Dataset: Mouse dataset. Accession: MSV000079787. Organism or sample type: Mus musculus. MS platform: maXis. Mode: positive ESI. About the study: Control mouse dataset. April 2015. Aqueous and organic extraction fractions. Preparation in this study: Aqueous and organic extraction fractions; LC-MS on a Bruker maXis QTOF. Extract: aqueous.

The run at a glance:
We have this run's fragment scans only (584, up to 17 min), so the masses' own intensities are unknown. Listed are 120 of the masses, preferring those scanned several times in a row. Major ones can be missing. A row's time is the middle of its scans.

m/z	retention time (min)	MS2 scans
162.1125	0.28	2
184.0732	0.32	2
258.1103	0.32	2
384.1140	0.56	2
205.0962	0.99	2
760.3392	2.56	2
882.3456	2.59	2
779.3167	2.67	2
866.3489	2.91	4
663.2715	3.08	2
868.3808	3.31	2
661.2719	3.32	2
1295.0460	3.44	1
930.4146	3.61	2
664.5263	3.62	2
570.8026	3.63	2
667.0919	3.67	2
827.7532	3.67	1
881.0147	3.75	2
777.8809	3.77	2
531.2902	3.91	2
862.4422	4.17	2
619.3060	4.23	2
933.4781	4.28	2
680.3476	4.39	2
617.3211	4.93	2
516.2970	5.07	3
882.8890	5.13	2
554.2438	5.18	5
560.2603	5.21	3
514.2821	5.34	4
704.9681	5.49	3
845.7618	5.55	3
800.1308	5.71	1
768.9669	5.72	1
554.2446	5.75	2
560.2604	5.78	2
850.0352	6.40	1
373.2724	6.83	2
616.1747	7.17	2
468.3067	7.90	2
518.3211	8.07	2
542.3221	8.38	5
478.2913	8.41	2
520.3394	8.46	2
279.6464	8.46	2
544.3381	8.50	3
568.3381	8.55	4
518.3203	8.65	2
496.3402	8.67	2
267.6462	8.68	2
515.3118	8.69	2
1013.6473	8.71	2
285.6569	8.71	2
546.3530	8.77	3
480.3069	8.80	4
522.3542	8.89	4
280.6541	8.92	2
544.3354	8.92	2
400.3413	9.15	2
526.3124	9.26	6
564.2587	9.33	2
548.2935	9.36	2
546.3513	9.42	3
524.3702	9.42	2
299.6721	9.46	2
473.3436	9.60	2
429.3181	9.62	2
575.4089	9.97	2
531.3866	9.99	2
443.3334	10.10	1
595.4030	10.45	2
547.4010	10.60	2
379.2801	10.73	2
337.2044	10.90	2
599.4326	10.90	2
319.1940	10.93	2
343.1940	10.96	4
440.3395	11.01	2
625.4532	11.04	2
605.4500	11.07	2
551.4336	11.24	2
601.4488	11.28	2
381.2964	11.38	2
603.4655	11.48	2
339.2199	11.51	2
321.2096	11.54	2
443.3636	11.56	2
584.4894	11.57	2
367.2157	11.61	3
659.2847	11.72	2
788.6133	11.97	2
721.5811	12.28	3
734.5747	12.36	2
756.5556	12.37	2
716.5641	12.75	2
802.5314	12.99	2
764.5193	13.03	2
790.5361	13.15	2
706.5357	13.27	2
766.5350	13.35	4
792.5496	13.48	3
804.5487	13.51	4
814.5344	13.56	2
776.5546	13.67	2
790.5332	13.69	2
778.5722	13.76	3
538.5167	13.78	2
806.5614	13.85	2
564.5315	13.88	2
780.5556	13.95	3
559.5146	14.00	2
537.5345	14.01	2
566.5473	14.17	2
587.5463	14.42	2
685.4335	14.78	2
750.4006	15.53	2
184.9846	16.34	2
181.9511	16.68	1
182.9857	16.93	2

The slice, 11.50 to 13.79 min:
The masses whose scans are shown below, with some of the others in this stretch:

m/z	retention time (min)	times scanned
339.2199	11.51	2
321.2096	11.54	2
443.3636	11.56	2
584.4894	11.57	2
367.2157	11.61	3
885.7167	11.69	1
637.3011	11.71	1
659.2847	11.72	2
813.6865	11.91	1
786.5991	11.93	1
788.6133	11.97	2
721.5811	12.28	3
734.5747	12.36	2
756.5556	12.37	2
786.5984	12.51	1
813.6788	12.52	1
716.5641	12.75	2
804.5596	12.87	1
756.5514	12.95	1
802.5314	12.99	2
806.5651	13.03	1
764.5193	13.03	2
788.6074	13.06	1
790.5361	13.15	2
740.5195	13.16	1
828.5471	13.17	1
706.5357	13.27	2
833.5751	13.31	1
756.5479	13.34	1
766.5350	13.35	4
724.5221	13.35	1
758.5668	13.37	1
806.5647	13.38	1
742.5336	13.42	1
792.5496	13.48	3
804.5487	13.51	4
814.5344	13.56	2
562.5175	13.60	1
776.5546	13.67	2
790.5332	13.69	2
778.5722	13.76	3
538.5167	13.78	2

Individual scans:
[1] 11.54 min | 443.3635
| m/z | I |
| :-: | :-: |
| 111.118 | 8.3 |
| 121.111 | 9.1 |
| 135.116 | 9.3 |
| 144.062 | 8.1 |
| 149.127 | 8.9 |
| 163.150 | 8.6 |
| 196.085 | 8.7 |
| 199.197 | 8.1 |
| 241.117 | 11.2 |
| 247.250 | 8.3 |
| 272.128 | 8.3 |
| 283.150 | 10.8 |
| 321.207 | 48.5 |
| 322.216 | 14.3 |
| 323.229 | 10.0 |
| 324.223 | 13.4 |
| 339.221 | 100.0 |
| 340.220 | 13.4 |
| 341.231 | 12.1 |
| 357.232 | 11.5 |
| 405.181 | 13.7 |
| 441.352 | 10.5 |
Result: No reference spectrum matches. No confident formula. By mass alone: 149.127 C6H17N2O2+, 135.116 C10H15+.

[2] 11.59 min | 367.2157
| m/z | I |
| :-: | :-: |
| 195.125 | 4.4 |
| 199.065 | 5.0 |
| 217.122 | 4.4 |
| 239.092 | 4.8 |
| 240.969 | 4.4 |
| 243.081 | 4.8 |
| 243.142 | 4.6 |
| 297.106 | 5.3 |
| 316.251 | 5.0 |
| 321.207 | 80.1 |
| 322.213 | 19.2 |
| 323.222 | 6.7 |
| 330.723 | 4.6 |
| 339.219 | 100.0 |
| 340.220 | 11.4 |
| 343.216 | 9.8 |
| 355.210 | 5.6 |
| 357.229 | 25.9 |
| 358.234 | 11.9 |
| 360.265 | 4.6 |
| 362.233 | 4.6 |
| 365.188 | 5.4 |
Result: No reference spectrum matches. Tentative formulas, best first: C20H32ClN2O2+ 0.09. Mass differences fit CO to 339.219.

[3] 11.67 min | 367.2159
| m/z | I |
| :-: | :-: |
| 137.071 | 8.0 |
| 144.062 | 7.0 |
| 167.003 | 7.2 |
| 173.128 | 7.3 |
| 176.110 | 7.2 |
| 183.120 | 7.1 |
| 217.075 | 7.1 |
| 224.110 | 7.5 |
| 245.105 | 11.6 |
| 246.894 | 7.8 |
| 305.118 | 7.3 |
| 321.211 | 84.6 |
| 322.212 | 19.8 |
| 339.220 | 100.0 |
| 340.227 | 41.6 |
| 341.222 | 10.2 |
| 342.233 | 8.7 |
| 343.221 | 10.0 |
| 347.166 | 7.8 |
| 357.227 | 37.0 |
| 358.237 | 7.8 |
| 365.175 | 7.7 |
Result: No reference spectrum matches. No confident formula. Mass differences fit CO to 339.220, CH2O2 to 321.211.

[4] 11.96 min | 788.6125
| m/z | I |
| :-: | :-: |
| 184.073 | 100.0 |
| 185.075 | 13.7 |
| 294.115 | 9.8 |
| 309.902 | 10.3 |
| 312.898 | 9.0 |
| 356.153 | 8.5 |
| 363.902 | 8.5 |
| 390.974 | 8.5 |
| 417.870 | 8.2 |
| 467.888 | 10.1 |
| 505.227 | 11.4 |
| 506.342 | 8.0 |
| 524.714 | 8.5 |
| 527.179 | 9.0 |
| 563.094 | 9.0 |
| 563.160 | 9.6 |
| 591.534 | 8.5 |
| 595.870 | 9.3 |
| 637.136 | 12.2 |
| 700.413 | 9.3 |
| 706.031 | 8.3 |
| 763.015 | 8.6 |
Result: PC 36:1, C44H86NO8P, [M+H]+; phosphatidylcholine by its class-specific fragments. Sum composition; the individual chains are not resolved.
Peak assignments: 184.073: C5H15NO4P+

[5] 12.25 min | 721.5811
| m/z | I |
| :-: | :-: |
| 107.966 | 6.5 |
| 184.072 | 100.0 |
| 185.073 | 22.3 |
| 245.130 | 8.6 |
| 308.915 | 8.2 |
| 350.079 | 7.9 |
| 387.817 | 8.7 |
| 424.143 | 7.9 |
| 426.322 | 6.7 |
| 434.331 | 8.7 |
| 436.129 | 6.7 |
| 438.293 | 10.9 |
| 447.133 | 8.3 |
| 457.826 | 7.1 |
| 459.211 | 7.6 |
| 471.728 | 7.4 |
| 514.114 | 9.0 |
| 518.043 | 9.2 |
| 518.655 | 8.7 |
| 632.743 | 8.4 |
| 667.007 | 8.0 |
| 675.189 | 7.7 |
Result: Probably PC O-31:1, C39H78NO7P, as [M+NH4]+. This scan alone may not settle the call.
Peak assignments: 184.072: C5H15NO4P+; 438.293: C21H45NO6P+

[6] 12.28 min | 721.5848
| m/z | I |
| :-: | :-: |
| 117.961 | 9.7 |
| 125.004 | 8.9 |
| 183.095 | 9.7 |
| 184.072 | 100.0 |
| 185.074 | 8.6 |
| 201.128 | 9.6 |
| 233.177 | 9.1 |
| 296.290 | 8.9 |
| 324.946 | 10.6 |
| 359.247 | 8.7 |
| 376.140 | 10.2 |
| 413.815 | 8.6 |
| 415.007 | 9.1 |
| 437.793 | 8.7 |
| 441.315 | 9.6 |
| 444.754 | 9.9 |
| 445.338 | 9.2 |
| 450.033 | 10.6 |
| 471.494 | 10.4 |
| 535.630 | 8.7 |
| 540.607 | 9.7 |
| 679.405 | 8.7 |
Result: Tentatively the lipid PC O-31:1 (C39H78NO7P, [M+NH4]+).
Peak assignments: 184.072: C5H15NO4P+

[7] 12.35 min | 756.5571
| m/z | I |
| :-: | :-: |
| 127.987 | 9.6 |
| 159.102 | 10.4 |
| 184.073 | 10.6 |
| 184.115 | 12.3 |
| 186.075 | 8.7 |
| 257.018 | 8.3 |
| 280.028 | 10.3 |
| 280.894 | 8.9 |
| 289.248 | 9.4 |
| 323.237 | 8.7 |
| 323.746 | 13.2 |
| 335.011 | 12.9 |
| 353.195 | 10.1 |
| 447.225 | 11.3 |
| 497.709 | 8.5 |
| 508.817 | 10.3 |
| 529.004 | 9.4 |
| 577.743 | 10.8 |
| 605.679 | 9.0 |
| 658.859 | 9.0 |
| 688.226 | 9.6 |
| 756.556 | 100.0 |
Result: Composition C42H79NO8P+; not identified further. This scan alone may not settle the call.

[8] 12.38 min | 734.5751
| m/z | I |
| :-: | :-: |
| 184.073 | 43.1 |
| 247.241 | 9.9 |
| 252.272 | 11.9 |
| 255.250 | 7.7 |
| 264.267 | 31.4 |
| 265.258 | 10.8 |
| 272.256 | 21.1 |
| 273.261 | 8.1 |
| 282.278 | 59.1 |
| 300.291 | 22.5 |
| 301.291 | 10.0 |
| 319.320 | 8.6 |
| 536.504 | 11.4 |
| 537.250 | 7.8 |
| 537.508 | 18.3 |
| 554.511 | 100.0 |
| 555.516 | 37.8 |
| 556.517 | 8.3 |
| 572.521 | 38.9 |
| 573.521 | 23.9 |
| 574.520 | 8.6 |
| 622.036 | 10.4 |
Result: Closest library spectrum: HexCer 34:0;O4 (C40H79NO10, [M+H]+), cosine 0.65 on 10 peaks; too weak to name it. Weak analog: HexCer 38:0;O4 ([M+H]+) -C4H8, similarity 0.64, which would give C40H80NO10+. No confident formula. Mass differences fit C6H10O5 to 572.521, C6H12O6 to 554.511.

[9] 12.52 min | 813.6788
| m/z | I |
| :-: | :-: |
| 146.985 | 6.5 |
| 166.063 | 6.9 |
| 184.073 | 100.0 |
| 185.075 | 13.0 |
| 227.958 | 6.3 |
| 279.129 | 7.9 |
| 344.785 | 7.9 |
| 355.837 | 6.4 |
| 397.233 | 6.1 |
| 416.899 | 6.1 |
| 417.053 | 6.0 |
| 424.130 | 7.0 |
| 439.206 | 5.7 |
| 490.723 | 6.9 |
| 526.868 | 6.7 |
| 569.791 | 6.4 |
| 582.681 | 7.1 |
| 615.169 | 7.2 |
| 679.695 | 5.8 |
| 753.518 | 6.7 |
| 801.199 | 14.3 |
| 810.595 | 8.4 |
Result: Probably SM 42:2;O2, C47H93N2O6P, as [M+H]+.
Peak assignments: 146.985: C4H4O4P+; 166.063: C5H13NO3P+; 184.073: C5H15NO4P+

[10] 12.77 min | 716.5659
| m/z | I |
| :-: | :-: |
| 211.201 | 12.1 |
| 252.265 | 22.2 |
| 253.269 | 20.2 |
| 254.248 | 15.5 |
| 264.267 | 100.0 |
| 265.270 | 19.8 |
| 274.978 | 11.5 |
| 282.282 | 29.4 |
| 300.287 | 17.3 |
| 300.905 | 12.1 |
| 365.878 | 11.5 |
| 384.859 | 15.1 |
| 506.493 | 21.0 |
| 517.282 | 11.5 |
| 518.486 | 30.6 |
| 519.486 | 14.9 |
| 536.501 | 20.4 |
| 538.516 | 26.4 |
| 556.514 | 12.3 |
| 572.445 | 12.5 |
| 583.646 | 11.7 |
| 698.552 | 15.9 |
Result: Ion C40H78NO9+, likely [M+H]+ of C40H77NO9; structure open.

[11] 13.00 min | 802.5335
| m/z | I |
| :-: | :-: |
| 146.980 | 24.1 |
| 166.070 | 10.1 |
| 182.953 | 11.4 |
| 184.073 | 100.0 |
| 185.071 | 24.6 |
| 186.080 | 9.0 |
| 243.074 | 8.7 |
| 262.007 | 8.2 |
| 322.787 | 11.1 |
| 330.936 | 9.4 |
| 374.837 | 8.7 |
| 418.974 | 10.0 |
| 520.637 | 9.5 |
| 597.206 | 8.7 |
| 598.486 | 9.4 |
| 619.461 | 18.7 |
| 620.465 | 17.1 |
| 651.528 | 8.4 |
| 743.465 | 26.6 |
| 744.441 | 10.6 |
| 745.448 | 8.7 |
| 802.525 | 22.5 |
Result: Ion C46H77NO8P+, likely [M+H-H2O]+ of C46H78NO9P; structure open.
Peak assignments: 166.070: C5H12NO5+; 184.073: C5H15NO4P+; 743.465: C43H68O8P+ (loss of C3H9N); 802.525: C46H77NO8P+ (precursor)

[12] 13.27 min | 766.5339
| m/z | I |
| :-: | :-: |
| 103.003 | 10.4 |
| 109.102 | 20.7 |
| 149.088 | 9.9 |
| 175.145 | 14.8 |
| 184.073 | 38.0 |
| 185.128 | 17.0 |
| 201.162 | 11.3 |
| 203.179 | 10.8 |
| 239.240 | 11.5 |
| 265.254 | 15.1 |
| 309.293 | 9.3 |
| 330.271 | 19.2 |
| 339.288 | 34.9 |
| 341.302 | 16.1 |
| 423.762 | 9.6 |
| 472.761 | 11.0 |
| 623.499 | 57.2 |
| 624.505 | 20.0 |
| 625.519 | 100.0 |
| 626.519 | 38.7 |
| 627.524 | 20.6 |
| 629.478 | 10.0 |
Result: Best ion formula, uncertain: C43H77NO8P+. Likely class: Glycerophospholipids.
Peak assignments: 109.102: C8H13+; 201.162: C15H21+; 203.179: C15H23+; 339.288: C21H39O3+; 341.302: C21H41O3+; 625.519: C41H69O4+

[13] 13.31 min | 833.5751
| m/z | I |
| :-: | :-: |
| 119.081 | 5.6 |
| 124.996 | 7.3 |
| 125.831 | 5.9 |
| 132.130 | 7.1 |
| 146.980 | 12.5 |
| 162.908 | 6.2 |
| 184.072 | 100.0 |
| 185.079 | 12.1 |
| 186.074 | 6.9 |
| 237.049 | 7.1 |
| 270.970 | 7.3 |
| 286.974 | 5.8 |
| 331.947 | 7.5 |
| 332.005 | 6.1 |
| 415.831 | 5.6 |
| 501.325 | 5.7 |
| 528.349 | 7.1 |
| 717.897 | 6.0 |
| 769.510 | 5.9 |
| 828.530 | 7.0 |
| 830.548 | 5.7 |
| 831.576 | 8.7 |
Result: Best ion formula, uncertain: C47H82N2O8P+.
Peak assignments: 119.081: C4H11N2O2+; 184.072: C5H15NO4P+; 185.079: C9H13O4+; 769.510: C46H74O7P+

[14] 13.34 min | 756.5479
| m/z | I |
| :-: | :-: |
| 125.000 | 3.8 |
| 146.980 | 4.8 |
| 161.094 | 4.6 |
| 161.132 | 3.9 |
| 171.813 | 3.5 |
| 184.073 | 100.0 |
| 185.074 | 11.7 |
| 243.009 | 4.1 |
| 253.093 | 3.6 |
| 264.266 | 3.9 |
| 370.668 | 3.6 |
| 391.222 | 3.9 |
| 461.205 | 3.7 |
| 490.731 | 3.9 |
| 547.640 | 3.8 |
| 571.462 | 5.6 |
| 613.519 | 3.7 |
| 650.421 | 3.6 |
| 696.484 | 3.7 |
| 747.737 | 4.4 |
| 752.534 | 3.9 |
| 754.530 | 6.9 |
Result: Ion C42H79NO8P+, likely [M+H]+ of C42H78NO8P; structure open. Likely class: Glycerophospholipids.
Peak assignments: 161.094: C11H13O+; 184.073: C5H15NO4P+

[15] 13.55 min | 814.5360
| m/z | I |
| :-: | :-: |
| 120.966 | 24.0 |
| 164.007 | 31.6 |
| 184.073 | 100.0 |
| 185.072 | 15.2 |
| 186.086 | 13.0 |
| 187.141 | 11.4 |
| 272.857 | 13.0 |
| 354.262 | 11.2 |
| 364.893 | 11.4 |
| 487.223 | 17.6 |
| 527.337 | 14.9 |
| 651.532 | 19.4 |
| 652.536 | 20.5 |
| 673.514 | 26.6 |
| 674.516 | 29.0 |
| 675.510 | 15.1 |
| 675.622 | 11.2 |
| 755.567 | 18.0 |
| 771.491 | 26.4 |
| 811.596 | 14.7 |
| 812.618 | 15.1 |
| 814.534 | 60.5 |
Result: Best ion formula, uncertain: C47H77NO8P+. This scan alone may not settle the call.

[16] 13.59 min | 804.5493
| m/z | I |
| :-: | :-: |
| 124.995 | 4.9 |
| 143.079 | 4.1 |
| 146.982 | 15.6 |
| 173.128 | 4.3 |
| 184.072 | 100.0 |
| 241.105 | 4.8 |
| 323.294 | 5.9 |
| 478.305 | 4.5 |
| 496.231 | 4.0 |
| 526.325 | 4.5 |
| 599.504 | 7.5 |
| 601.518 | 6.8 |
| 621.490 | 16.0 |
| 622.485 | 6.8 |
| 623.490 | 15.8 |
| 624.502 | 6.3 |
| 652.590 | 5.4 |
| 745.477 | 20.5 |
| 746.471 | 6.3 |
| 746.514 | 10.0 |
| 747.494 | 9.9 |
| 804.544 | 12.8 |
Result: Ion C46H79NO8P+, likely [M+H]+ of C46H78NO8P; structure open. Likely class: Glycerophospholipids.
Peak assignments: 184.072: C5H15NO4P+; 241.105: C12H17O5+; 323.294: C21H39O2+; 478.305: C27H45NO4P+; 526.325: C28H49NO6P+; 745.477: C43H70O8P+ (loss of C3H9N); 746.471: C42H69NO8P+ (loss of C4H10); 746.514: C43H73NO7P+ (loss of C3H6O); 747.494: C43H72O8P+ (loss of C3H7N); 804.544: C46H79NO8P+ (precursor)

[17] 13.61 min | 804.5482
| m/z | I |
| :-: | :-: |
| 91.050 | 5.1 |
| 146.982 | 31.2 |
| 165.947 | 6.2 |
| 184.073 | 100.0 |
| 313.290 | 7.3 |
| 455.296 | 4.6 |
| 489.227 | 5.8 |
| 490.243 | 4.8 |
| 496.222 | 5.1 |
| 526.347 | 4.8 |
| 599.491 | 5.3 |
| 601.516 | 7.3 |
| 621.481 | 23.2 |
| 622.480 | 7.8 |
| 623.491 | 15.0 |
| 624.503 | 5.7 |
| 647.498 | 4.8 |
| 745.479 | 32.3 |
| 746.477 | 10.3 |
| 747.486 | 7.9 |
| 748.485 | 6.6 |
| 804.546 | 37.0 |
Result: Ion C46H79NO8P+, likely [M+H]+ of C46H78NO8P; structure open.
Peak assignments: 184.073: C5H15NO4P+; 313.290: C23H37+; 601.516: C39H69O4+; 745.479: C43H70O8P+ (loss of C3H9N); 746.477: C42H69NO8P+ (loss of C4H10); 747.486: C43H72O8P+ (loss of C3H7N); 748.485: C42H71NO8P+ (loss of C4H8); 804.546: C46H79NO8P+ (precursor)

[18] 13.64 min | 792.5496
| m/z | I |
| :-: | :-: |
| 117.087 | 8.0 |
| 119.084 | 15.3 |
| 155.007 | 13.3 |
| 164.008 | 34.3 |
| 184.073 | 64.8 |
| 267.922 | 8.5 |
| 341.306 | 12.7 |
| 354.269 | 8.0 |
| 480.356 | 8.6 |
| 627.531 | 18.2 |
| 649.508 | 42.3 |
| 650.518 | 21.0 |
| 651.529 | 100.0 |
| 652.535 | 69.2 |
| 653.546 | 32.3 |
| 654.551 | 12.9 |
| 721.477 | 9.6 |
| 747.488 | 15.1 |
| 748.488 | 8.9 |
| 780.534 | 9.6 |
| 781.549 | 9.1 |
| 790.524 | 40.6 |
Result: Best ion formula, uncertain: C45H79NO8P+. Likely class: Glycerophospholipids.
Peak assignments: 119.084: C9H11+; 184.073: C5H15NO4P+; 480.356: C28H51NO3P+; 627.531: C41H71O4+; 653.546: C43H73O4+; 721.477: C41H70O8P+ (loss of C4H9N); 747.488: C43H72O8P+ (loss of C2H7N); 748.488: C42H71NO8P+ (loss of C3H8)

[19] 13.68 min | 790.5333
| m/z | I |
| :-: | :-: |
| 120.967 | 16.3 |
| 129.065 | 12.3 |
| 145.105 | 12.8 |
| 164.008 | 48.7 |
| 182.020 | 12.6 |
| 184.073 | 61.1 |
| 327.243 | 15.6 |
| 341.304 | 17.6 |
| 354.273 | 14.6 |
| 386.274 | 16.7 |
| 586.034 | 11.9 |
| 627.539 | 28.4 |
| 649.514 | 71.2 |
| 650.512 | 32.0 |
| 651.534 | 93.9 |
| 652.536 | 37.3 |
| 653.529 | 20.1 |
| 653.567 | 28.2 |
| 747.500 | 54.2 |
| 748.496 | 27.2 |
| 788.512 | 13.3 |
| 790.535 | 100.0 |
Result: Best ion formula, uncertain: C43H78NNaO8P+.
Peak assignments: 164.008: C2H8NNaO4P+; 341.304: C21H41O3+; 748.496: C41H74NaO8P+•; 790.535: C43H78NNaO8P+ (precursor)

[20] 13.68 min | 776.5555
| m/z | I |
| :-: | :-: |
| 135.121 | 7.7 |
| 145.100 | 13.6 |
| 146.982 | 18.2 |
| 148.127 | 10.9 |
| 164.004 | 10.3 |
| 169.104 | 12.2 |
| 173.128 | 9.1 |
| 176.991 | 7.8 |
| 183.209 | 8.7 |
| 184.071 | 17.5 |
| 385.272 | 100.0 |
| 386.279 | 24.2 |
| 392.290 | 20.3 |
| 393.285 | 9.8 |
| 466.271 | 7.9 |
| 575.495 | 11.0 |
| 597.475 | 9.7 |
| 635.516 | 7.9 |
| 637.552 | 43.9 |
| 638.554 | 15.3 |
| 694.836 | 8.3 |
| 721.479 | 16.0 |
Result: Best ion formula, uncertain: C45H79NO7P+.
Peak assignments: 145.100: C11H13+; 183.209: C13H27+; 184.071: C5H15NO4P+; 466.271: C25H41NO5P+; 637.552: C43H73O3+

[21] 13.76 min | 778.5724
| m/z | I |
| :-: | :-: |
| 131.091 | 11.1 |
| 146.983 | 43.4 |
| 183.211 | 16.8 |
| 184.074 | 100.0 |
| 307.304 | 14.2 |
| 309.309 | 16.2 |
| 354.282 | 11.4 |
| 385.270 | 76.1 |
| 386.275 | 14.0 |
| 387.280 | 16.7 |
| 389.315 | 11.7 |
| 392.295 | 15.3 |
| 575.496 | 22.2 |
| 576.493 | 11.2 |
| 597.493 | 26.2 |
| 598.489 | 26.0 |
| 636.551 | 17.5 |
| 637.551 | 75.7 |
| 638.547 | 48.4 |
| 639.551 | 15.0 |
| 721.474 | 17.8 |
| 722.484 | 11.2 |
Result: Best ion formula, uncertain: C45H81NO7P+.
Peak assignments: 146.983: C4H4O4P+; 183.211: C13H27+; 392.295: C27H38NO+; 576.493: C36H66NO4+; 598.489: C35H69NO4P+; 637.551: C43H73O3+

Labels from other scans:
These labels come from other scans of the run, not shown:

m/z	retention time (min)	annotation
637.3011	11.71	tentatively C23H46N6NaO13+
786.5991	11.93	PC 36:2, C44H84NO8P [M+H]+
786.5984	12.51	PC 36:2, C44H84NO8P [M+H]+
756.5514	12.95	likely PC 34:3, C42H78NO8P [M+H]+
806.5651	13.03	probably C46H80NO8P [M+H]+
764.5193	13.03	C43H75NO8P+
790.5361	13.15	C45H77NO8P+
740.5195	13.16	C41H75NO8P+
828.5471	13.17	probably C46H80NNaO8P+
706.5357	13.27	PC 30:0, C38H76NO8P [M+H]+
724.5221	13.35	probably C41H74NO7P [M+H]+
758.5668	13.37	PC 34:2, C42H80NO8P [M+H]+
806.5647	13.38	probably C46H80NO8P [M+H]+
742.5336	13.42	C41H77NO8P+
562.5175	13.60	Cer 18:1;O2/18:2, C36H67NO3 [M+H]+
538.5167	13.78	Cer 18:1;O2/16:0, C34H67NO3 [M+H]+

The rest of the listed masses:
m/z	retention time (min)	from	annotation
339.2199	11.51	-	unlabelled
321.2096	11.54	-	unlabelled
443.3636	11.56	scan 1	unlabelled
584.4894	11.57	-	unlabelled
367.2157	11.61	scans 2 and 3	unlabelled
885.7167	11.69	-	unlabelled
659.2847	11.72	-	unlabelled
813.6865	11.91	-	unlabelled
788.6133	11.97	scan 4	PC 36:1, C44H86NO8P [M+H]+
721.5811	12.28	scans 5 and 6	likely PC O-31:1, C39H78NO7P [M+NH4]+
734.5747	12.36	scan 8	unlabelled
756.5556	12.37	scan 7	probably C42H79NO8P+
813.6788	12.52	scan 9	likely SM 42:2;O2, C47H93N2O6P [M+H]+
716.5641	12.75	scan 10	probably C40H77NO9 [M+H]+
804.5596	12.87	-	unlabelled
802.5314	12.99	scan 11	probably C46H78NO9P [M+H-H2O]+
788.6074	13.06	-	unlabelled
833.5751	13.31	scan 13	tentatively C47H82N2O8P+
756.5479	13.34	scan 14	probably C42H78NO8P [M+H]+
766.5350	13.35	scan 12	tentatively C43H77NO8P+
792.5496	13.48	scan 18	tentatively C45H79NO8P+
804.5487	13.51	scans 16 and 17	probably C46H78NO8P [M+H]+
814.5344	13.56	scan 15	tentatively C47H77NO8P+
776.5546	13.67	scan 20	tentatively C45H79NO7P+
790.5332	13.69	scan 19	tentatively C43H78NNaO8P+
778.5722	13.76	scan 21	tentatively C45H81NO7P+